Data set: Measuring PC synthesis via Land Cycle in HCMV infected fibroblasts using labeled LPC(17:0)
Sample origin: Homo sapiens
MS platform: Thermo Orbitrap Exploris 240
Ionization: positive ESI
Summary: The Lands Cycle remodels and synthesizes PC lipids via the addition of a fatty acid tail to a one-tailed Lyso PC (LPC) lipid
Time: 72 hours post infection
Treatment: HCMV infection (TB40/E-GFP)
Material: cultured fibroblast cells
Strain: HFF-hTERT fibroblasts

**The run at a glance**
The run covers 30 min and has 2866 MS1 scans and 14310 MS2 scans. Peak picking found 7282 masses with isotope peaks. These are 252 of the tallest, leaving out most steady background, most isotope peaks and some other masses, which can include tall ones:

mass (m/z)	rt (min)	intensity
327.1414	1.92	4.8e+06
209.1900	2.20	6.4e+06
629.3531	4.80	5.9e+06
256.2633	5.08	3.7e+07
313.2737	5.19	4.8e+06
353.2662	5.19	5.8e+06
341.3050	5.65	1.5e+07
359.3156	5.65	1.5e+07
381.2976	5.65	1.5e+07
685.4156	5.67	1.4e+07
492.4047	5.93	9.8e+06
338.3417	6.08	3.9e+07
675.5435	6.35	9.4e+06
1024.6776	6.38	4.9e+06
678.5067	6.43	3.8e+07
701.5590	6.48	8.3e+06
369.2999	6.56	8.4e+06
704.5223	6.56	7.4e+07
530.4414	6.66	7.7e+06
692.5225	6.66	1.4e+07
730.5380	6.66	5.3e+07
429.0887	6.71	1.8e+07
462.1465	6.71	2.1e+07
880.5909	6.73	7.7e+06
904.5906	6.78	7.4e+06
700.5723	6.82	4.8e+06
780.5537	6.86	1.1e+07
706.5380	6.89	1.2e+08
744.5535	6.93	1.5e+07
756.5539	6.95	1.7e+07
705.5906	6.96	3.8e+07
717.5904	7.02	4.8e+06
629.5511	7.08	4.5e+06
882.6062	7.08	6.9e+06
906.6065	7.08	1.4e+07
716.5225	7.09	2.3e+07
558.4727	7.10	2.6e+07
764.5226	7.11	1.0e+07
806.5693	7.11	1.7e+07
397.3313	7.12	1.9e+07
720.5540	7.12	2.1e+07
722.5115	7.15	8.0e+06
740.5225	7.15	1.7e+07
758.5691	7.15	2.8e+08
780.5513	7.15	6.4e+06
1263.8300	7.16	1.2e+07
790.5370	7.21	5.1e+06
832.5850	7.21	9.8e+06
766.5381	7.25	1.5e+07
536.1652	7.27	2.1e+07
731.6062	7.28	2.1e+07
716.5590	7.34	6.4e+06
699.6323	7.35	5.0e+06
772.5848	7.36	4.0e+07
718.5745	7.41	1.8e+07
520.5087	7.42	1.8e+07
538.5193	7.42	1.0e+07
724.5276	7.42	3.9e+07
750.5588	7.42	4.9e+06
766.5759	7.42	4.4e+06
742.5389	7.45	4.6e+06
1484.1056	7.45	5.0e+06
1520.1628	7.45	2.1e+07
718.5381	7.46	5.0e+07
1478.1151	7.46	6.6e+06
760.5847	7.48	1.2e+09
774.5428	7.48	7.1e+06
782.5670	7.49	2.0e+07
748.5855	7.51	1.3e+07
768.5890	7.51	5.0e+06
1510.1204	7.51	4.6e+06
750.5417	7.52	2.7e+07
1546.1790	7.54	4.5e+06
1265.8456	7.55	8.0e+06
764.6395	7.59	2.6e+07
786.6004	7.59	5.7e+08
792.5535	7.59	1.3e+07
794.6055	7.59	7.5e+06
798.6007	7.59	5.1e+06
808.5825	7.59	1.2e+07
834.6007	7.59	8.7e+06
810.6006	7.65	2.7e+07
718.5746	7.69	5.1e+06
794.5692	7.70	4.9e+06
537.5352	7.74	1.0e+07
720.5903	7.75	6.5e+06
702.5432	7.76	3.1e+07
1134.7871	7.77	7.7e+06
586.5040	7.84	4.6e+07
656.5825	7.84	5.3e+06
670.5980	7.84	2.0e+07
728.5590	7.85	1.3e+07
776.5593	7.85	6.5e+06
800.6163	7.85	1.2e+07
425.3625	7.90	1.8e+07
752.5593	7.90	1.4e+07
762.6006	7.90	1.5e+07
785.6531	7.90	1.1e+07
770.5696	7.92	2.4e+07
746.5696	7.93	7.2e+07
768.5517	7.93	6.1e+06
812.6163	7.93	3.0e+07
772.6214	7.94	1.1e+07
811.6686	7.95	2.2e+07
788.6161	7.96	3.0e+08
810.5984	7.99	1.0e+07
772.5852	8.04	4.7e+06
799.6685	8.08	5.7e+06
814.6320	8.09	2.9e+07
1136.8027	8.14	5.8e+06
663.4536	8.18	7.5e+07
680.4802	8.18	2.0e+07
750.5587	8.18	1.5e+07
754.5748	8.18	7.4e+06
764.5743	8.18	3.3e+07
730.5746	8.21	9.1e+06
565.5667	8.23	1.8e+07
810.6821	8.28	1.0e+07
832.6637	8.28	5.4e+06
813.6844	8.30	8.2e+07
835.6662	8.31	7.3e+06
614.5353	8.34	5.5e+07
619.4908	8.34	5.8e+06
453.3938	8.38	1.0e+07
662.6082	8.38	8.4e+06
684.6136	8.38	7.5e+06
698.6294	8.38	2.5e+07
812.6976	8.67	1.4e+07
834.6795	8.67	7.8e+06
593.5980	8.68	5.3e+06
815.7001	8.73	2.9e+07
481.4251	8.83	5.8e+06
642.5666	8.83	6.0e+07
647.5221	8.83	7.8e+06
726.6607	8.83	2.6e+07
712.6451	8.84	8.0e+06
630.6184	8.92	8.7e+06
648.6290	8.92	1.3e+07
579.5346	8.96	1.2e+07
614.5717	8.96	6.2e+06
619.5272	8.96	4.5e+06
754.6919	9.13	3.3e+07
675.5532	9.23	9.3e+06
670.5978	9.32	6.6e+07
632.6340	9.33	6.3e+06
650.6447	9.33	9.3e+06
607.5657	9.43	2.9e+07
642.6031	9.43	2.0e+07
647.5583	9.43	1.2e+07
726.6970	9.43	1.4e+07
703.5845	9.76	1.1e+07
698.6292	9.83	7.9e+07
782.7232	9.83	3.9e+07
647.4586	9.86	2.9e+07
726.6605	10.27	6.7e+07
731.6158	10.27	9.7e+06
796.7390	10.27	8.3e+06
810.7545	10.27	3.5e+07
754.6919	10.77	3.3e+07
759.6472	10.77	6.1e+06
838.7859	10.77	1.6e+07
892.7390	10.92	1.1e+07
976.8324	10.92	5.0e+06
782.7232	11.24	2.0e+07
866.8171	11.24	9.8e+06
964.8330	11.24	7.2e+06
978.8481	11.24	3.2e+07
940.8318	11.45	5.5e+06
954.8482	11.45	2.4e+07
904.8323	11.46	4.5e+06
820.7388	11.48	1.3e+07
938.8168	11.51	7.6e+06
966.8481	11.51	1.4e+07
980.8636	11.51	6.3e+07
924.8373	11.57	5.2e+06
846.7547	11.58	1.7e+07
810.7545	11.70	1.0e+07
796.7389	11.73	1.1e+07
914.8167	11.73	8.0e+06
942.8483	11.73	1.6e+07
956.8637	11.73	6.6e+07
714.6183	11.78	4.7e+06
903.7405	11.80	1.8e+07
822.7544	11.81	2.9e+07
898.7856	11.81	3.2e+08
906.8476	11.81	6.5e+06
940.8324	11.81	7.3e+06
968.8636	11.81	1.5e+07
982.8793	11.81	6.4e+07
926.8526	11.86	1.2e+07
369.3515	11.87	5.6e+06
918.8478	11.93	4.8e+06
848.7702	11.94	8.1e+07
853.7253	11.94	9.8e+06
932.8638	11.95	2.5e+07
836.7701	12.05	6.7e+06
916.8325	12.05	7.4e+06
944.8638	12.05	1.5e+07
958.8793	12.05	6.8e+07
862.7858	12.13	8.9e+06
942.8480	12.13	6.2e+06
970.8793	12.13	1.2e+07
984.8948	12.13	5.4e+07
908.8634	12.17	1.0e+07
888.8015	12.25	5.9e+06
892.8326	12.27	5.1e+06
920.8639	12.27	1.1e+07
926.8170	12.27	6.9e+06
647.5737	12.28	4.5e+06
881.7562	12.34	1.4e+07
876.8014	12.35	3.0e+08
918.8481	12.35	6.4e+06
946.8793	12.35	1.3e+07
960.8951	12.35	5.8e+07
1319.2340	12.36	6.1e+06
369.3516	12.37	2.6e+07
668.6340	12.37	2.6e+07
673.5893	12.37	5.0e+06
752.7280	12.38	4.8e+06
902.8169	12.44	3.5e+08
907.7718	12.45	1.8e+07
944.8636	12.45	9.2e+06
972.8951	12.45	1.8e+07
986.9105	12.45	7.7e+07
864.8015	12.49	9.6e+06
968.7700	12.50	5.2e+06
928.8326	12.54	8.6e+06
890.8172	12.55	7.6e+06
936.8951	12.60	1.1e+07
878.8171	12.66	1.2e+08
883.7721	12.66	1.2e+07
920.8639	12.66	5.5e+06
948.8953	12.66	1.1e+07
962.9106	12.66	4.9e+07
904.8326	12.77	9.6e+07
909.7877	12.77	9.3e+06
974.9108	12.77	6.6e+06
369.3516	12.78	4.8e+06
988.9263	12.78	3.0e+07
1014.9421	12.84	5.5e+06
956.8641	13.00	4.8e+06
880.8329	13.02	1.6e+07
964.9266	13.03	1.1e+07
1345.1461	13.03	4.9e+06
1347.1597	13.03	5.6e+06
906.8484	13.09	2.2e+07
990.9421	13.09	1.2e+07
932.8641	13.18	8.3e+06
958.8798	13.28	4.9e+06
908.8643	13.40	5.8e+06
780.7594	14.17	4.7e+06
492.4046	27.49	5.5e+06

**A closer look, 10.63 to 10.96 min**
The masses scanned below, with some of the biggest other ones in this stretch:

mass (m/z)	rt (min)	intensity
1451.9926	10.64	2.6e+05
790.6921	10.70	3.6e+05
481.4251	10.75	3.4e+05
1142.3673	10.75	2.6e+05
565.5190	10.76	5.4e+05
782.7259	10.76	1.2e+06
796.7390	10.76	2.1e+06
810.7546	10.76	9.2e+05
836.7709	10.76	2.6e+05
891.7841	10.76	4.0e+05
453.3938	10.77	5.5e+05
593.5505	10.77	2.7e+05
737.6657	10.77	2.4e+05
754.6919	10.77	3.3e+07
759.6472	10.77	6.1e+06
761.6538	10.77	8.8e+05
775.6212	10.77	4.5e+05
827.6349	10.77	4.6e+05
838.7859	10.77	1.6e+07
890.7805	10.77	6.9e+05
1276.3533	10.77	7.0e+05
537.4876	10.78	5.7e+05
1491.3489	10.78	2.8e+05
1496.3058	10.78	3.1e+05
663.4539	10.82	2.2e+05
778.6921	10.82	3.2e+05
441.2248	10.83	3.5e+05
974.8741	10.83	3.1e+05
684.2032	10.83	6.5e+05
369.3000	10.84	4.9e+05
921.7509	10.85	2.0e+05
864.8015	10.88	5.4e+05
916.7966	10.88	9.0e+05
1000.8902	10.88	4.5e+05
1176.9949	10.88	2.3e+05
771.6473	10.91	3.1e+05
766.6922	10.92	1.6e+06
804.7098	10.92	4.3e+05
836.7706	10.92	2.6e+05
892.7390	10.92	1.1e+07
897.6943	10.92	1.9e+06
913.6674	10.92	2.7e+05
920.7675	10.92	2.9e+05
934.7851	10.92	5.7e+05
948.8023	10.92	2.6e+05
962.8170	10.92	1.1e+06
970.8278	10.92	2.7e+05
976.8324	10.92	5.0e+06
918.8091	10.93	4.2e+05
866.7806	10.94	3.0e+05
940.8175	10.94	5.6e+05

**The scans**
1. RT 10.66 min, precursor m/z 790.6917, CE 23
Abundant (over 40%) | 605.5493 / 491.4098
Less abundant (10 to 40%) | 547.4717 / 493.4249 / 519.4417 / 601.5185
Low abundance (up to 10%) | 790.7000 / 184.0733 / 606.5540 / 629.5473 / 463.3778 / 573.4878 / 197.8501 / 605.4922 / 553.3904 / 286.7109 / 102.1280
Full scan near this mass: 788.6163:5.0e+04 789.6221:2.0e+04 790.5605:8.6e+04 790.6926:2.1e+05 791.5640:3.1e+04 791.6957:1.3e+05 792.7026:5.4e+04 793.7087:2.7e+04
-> [M+NH4]+ of TG 46:3, C49H88O6 (rule-based lipid annotation).
Assigned peaks: m/z 463.3778 C29H51O4+ | m/z 491.4098 C31H55O4+ | m/z 493.4249 C31H57O4+ | m/z 519.4417 C33H59O4+ | m/z 547.4717 C35H63O4+ | m/z 573.4878 C37H65O4+ | m/z 601.5185 C39H69O4+ | m/z 605.5493 C39H73O4+ | m/z 790.7000 C49H92NO6+ precursor

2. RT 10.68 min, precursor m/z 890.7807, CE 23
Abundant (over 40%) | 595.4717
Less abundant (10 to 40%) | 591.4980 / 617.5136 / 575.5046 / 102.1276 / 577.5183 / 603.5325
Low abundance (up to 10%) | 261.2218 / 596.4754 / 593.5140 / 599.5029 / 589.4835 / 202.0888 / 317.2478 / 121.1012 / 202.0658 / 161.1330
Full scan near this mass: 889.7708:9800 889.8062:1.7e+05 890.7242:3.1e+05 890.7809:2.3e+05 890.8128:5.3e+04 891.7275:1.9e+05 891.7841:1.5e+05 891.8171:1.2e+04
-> Ion formula probably C55H104NO7+. The spectrum may be mixed.

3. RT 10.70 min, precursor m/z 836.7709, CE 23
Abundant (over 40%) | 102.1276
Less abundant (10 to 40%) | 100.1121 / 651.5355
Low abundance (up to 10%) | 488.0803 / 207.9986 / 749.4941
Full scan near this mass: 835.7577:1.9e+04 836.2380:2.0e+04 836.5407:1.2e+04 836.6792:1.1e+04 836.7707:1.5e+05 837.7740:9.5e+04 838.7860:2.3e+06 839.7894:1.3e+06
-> Ion formula probably C52H102NO6+. (p = 0.69)

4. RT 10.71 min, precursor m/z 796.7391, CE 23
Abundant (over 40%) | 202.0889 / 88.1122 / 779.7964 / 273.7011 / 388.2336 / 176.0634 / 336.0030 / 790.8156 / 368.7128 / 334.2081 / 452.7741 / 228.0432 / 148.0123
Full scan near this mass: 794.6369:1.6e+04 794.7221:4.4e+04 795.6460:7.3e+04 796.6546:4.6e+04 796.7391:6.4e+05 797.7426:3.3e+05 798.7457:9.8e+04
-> Ion formula probably C49H98NO6+.

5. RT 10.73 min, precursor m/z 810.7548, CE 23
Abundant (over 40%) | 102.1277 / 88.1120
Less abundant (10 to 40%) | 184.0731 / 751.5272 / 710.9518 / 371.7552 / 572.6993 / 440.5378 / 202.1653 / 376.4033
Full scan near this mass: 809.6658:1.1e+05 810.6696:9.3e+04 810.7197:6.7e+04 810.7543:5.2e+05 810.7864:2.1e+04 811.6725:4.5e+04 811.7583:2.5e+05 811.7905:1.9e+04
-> Ion formula probably C50H100NO6+. (p = 0.88).
Assigned peaks: m/z 88.1120 C5H14N+ | m/z 102.1277 C6H16N+

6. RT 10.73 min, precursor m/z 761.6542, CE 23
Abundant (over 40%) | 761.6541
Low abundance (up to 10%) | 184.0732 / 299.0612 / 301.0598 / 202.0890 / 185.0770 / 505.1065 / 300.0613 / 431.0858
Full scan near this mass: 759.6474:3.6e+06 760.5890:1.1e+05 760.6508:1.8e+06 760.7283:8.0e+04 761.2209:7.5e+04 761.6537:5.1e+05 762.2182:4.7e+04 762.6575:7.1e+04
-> Fragments are those of a sphingomyelin. Mass fits SM 38:0;O2, C43H89N2O6P, as [M+H]+.
Assigned peaks: m/z 184.0732 C5H15NO4P+ | m/z 761.6541 C43H90N2O6P+ precursor

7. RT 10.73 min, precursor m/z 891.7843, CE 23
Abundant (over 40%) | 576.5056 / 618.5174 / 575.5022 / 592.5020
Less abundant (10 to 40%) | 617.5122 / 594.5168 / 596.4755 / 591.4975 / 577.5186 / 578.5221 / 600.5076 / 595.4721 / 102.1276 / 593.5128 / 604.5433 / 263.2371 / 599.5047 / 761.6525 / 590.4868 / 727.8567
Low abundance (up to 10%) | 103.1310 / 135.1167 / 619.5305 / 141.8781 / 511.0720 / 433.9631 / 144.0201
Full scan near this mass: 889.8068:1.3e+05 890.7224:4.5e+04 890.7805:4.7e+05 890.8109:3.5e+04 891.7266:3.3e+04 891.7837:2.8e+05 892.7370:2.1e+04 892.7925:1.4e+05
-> Ion formula probably C55H104NO7+. What was isolated is the M+1 isotope of that ion.

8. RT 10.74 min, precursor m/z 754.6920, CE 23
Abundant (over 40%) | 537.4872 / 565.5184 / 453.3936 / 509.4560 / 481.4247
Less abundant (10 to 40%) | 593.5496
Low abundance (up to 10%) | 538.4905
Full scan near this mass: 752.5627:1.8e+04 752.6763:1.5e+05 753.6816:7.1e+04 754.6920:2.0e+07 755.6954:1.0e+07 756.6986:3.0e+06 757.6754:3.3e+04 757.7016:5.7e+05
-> Ion C46H92NO6+, likely [M+NH4]+ of C46H88O6; structure open. (p = 0.98).
Assigned peaks: m/z 453.3936 C28H53O4+ | m/z 481.4247 C30H57O4+ | m/z 509.4560 C32H61O4+ | m/z 537.4872 C34H65O4+ | m/z 565.5184 C36H69O4+ | m/z 593.5496 C38H73O4+

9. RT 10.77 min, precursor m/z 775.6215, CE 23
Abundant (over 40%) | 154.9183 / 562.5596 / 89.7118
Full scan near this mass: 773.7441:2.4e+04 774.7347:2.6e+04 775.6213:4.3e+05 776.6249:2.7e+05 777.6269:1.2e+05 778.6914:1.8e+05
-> Elutes with scan 8, and the two masses fit one molecule, C46H88O6, as [M+NH4]+ there and [M+K]+ here. So this ion is probably C46H88KO6+.

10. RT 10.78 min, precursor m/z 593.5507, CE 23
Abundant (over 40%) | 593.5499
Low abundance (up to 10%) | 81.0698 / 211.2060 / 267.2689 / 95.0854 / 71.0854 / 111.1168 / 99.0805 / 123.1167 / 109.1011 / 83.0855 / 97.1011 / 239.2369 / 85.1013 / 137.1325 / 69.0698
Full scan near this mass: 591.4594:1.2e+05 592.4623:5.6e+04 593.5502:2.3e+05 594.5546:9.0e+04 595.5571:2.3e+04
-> Appears at about the same time as scan 8, which has this ion among its fragments, so it may be a piece broken off in the ion source. Without that clue: Ion formula C38H73O4+; adduct and structure open. (p = 1.00).
Assigned peaks: m/z 69.0698 C5H9+ | m/z 71.0854 C5H11+ | m/z 81.0698 C6H9+ | m/z 83.0855 C6H11+ | m/z 85.1013 C6H13+ | m/z 95.0854 C7H11+ | m/z 97.1011 C7H13+ | m/z 99.0805 C6H11O+ | m/z 109.1011 C8H13+ | m/z 111.1168 C8H15+ | m/z 123.1167 C9H15+ | m/z 137.1325 C10H17+ | m/z 211.2060 C14H27O+ | m/z 239.2369 C16H31O+ | m/z 267.2689 C18H35O+ | m/z 593.5499 C38H73O4+ precursor

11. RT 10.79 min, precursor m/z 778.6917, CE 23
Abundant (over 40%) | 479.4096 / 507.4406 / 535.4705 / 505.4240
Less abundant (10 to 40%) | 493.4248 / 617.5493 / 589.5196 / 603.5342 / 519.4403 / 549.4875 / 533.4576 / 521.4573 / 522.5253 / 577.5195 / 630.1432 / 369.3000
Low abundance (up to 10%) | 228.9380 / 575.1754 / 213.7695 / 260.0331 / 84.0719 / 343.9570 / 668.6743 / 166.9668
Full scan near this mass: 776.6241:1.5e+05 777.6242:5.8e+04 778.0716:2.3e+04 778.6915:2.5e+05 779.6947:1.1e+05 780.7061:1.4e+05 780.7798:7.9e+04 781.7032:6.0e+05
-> Ion formula C48H92NO6+; adduct and structure open. (p = 1.00).
Assigned peaks: m/z 369.3000 C22H41O4+ | m/z 479.4096 C30H55O4+ | m/z 493.4248 C31H57O4+ | m/z 505.4240 C32H57O4+ | m/z 507.4406 C32H59O4+ | m/z 519.4403 C33H59O4+ | m/z 521.4573 C33H61O4+ | m/z 522.5253 C34H68NO2+ | m/z 533.4576 C34H61O4+ | m/z 535.4705 C34H63O4+ | m/z 549.4875 C35H65O4+ | m/z 577.5195 C37H69O4+ | m/z 589.5196 C38H69O4+ | m/z 603.5342 C39H71O4+ | m/z 617.5493 C40H73O4+

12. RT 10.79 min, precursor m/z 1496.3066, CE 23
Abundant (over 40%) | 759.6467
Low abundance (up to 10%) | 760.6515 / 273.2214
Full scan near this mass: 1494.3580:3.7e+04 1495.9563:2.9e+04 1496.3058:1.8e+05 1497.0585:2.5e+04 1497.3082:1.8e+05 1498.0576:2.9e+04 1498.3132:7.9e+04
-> Comes out with scan 8, and together they fit one molecule, C46H88O6, as [M+NH4]+ there and [2M+Na]+ here. So this ion is probably C92H176NaO12+.

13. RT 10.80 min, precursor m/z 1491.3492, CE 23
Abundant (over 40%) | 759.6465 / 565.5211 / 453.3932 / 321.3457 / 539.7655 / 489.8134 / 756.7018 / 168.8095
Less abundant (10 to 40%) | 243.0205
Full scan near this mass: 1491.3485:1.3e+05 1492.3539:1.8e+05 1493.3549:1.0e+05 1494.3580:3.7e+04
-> Appears at about the same time as scan 8, and the two masses fit one molecule, C46H88O6, as [M+NH4]+ there and [2M+NH4]+ here. That would make the ion C92H180NO12+.

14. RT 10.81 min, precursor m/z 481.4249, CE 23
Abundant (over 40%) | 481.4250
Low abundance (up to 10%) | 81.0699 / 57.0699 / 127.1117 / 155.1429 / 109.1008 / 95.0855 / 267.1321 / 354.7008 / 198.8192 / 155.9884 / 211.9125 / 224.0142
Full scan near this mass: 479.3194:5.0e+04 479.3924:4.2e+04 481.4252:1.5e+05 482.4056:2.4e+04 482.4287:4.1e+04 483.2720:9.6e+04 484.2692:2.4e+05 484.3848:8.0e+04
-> Ion formula probably C30H57O4+. Possibly formed in the source. (p = 0.82).
Assigned peaks: m/z 57.0699 C4H9+ | m/z 81.0699 C6H9+ | m/z 95.0855 C7H11+ | m/z 109.1008 C8H13+ | m/z 127.1117 C8H15O+ | m/z 155.1429 C10H19O+ | m/z 481.4250 C30H57O4+ precursor

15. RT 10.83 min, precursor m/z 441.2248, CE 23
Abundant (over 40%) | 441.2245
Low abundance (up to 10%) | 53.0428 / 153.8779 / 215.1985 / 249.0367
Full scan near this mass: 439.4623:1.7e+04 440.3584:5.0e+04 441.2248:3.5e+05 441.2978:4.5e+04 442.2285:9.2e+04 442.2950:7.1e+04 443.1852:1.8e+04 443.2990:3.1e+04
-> Ion formula probably C24H34NaO6+.

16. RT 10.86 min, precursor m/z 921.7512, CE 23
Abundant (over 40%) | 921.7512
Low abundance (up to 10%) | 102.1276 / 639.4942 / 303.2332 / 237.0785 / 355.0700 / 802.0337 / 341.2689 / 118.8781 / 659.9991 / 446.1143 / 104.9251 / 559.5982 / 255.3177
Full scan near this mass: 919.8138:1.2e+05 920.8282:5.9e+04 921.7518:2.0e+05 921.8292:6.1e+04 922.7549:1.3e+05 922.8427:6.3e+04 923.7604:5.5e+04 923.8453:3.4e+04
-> Ion formula C57H102NaO7+; adduct and structure open. This ion alone may not settle the call.

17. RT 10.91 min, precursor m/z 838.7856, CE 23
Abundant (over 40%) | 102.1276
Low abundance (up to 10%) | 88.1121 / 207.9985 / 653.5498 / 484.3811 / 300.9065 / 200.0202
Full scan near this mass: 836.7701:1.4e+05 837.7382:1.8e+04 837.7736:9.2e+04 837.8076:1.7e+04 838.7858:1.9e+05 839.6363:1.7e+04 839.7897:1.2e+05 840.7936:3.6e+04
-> Ion formula probably C52H104NO6+. (p = 0.88)

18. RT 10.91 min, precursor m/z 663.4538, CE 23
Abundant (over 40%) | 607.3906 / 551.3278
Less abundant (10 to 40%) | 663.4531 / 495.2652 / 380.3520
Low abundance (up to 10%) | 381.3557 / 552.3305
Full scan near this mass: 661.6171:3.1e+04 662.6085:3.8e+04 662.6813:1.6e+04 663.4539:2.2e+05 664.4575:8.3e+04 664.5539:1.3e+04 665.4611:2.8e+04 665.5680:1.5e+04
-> Likely Tris(2,4-di-tert-butylphenyl)phosphate, CC(C)(C)c1ccc(OP(=O)(Oc2ccc(C(C)(C)C)cc2C(C)(C)C)Oc2ccc(C(C)(C)C)cc2C(C)(C)C)c(C(C)(C)C)c1 (C42H63O4P, [M+H]+). (p = 0.78).
Assigned peaks: m/z 495.2652 C30H40O4P+ | m/z 551.3278 C34H48O4P+ | m/z 607.3906 C38H56O4P+ (C4H8 lost) | m/z 663.4531 C42H64O4P+ precursor
Ranked candidates for C42H63O4P [M+H]+: Tris(2,4-di-tert-butylphenyl)phosphate, CC(C)(C)c1ccc(OP(=O)(Oc2ccc(C(C)(C)C)cc2C(C)(C)C)Oc2ccc(C(C)(C)C)cc2C(C)(C)C)c(C(C)(C)C)c1, p=0.78 | none of these, p=0.22

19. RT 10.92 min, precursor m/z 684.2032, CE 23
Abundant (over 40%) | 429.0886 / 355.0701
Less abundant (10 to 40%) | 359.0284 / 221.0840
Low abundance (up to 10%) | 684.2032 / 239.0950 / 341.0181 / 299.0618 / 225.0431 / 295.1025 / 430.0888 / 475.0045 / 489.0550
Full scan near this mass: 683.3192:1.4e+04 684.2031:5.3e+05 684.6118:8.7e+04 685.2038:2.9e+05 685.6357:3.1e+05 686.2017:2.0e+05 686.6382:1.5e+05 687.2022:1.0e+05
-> Likely siloxane background ion. (p = 0.95)

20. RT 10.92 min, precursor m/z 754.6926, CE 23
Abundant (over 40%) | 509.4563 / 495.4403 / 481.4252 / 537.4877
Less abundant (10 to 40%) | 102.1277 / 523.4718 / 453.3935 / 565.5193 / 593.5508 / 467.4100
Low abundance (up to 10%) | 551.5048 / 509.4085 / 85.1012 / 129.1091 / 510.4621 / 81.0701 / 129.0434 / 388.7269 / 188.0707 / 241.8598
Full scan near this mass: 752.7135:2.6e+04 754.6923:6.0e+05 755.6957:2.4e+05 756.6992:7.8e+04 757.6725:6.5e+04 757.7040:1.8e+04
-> Ion formula C46H92NO6+; adduct and structure open. (p = 1.00).
Assigned peaks: m/z 81.0701 C6H9+ | m/z 85.1012 C6H13+ | m/z 453.3935 C28H53O4+ | m/z 467.4100 C29H55O4+ | m/z 481.4252 C30H57O4+ | m/z 495.4403 C31H59O4+ | m/z 509.4563 C32H61O4+ | m/z 523.4718 C33H63O4+ | m/z 537.4877 C34H65O4+ | m/z 565.5193 C36H69O4+ | m/z 593.5508 C38H73O4+

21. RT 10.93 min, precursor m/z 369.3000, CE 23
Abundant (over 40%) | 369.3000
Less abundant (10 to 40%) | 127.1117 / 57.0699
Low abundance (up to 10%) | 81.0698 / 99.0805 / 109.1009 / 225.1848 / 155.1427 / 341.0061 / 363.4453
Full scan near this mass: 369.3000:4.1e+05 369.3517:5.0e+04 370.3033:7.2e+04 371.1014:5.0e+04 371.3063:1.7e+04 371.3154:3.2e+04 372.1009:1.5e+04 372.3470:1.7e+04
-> Ion formula C22H41O4+; adduct and structure open. Possibly formed in the source. (p = 1.00).
Assigned peaks: m/z 57.0699 C4H9+ | m/z 81.0698 C6H9+ | m/z 99.0805 C6H11O+ | m/z 109.1009 C8H13+ | m/z 127.1117 C8H15O+ | m/z 155.1427 C10H19O+ | m/z 225.1848 C14H25O2+ | m/z 369.3000 C22H41O4+ precursor

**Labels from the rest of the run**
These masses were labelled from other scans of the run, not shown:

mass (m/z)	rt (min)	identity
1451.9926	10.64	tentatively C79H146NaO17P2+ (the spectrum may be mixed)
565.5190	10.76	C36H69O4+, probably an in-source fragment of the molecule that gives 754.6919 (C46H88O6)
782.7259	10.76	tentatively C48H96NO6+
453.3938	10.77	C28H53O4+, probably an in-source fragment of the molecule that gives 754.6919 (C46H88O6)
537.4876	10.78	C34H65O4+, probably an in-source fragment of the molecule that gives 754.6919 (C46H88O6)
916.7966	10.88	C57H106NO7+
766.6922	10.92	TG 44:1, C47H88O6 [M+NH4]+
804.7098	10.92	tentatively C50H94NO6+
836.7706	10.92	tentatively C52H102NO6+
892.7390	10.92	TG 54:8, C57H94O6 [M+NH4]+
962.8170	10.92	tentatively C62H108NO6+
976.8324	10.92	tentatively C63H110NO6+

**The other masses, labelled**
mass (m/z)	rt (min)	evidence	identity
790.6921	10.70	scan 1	TG 46:3, C49H88O6 [M+NH4]+
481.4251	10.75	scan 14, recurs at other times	tentatively C30H57O4+ (perhaps background, or a peak's tail)
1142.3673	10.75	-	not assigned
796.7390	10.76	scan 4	tentatively C49H98NO6+
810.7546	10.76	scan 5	tentatively C50H100NO6+
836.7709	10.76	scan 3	tentatively C52H102NO6+
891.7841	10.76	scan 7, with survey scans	probably an isotope peak of 890.7805
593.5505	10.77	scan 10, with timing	C38H73O4+, probably an in-source fragment of the molecule that gives 754.6919 (C46H88O6)
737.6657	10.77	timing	probably [M+H]+ of the molecule that gives 754.6919 (C46H88O6)
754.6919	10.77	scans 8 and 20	probably C46H88O6 [M+NH4]+
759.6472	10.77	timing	probably [M+Na]+ of the molecule that gives 754.6919 (C46H88O6)
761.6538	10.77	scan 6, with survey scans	probably an isotope peak of 759.6472, and not the ion that its scan alone suggests
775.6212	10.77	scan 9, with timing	probably [M+K]+ of the molecule that gives 754.6919 (C46H88O6)
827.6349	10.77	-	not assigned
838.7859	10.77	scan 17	tentatively C52H104NO6+
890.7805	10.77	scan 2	tentatively C55H104NO7+ (the spectrum may be mixed)
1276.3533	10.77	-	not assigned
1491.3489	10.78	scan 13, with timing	probably [2M+NH4]+ of the molecule that gives 754.6919 (C46H88O6)
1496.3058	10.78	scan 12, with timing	probably [2M+Na]+ of the molecule that gives 754.6919 (C46H88O6)
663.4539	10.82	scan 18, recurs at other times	likely Tris(2,4-di-tert-butylphenyl)phosphate, C42H63O4P [M+H]+, usually a lab contaminant (perhaps background, or a peak's tail)
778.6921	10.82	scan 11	C48H92NO6+
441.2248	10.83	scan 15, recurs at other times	tentatively C24H34NaO6+ (perhaps background, or a peak's tail)
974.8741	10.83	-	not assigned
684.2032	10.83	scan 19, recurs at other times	probably a siloxane background ion (perhaps background, or a peak's tail)
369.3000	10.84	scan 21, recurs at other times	C22H41O4+ (perhaps background, or a peak's tail)
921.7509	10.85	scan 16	probably C57H102NaO7+
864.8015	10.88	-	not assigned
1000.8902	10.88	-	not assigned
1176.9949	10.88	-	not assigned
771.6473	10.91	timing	probably [M+Na]+ of the molecule that gives 766.6922 (TG 44:1)
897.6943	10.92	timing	probably [M+Na]+ of the molecule that gives 892.7390 (TG 54:8)
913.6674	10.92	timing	probably [M+K]+ of the molecule that gives 892.7390 (TG 54:8)
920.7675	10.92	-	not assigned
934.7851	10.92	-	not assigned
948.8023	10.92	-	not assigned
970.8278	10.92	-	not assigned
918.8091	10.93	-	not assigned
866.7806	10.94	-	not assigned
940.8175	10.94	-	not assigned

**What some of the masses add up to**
- At 10.77 min, 10 masses probably come from one molecule, C46H88O6: 754.6919 [M+NH4]+, 737.6657 [M+H]+, 759.6472 [M+Na]+, 775.6212 [M+K]+, 1496.3058 [2M+Na]+, 1491.3489 [2M+NH4]+, 453.3938 fragment, 537.4876 fragment, 565.5190 fragment and 593.5505 fragment.
- At 10.92 min, 3 masses probably come from one molecule, TG 54:8 (C57H94O6): 892.7390 [M+NH4]+, 897.6943 [M+Na]+ and 913.6674 [M+K]+.
- At 10.92 min, 2 masses probably come from one molecule, TG 44:1 (C47H88O6): 766.6922 [M+NH4]+ and 771.6473 [M+Na]+.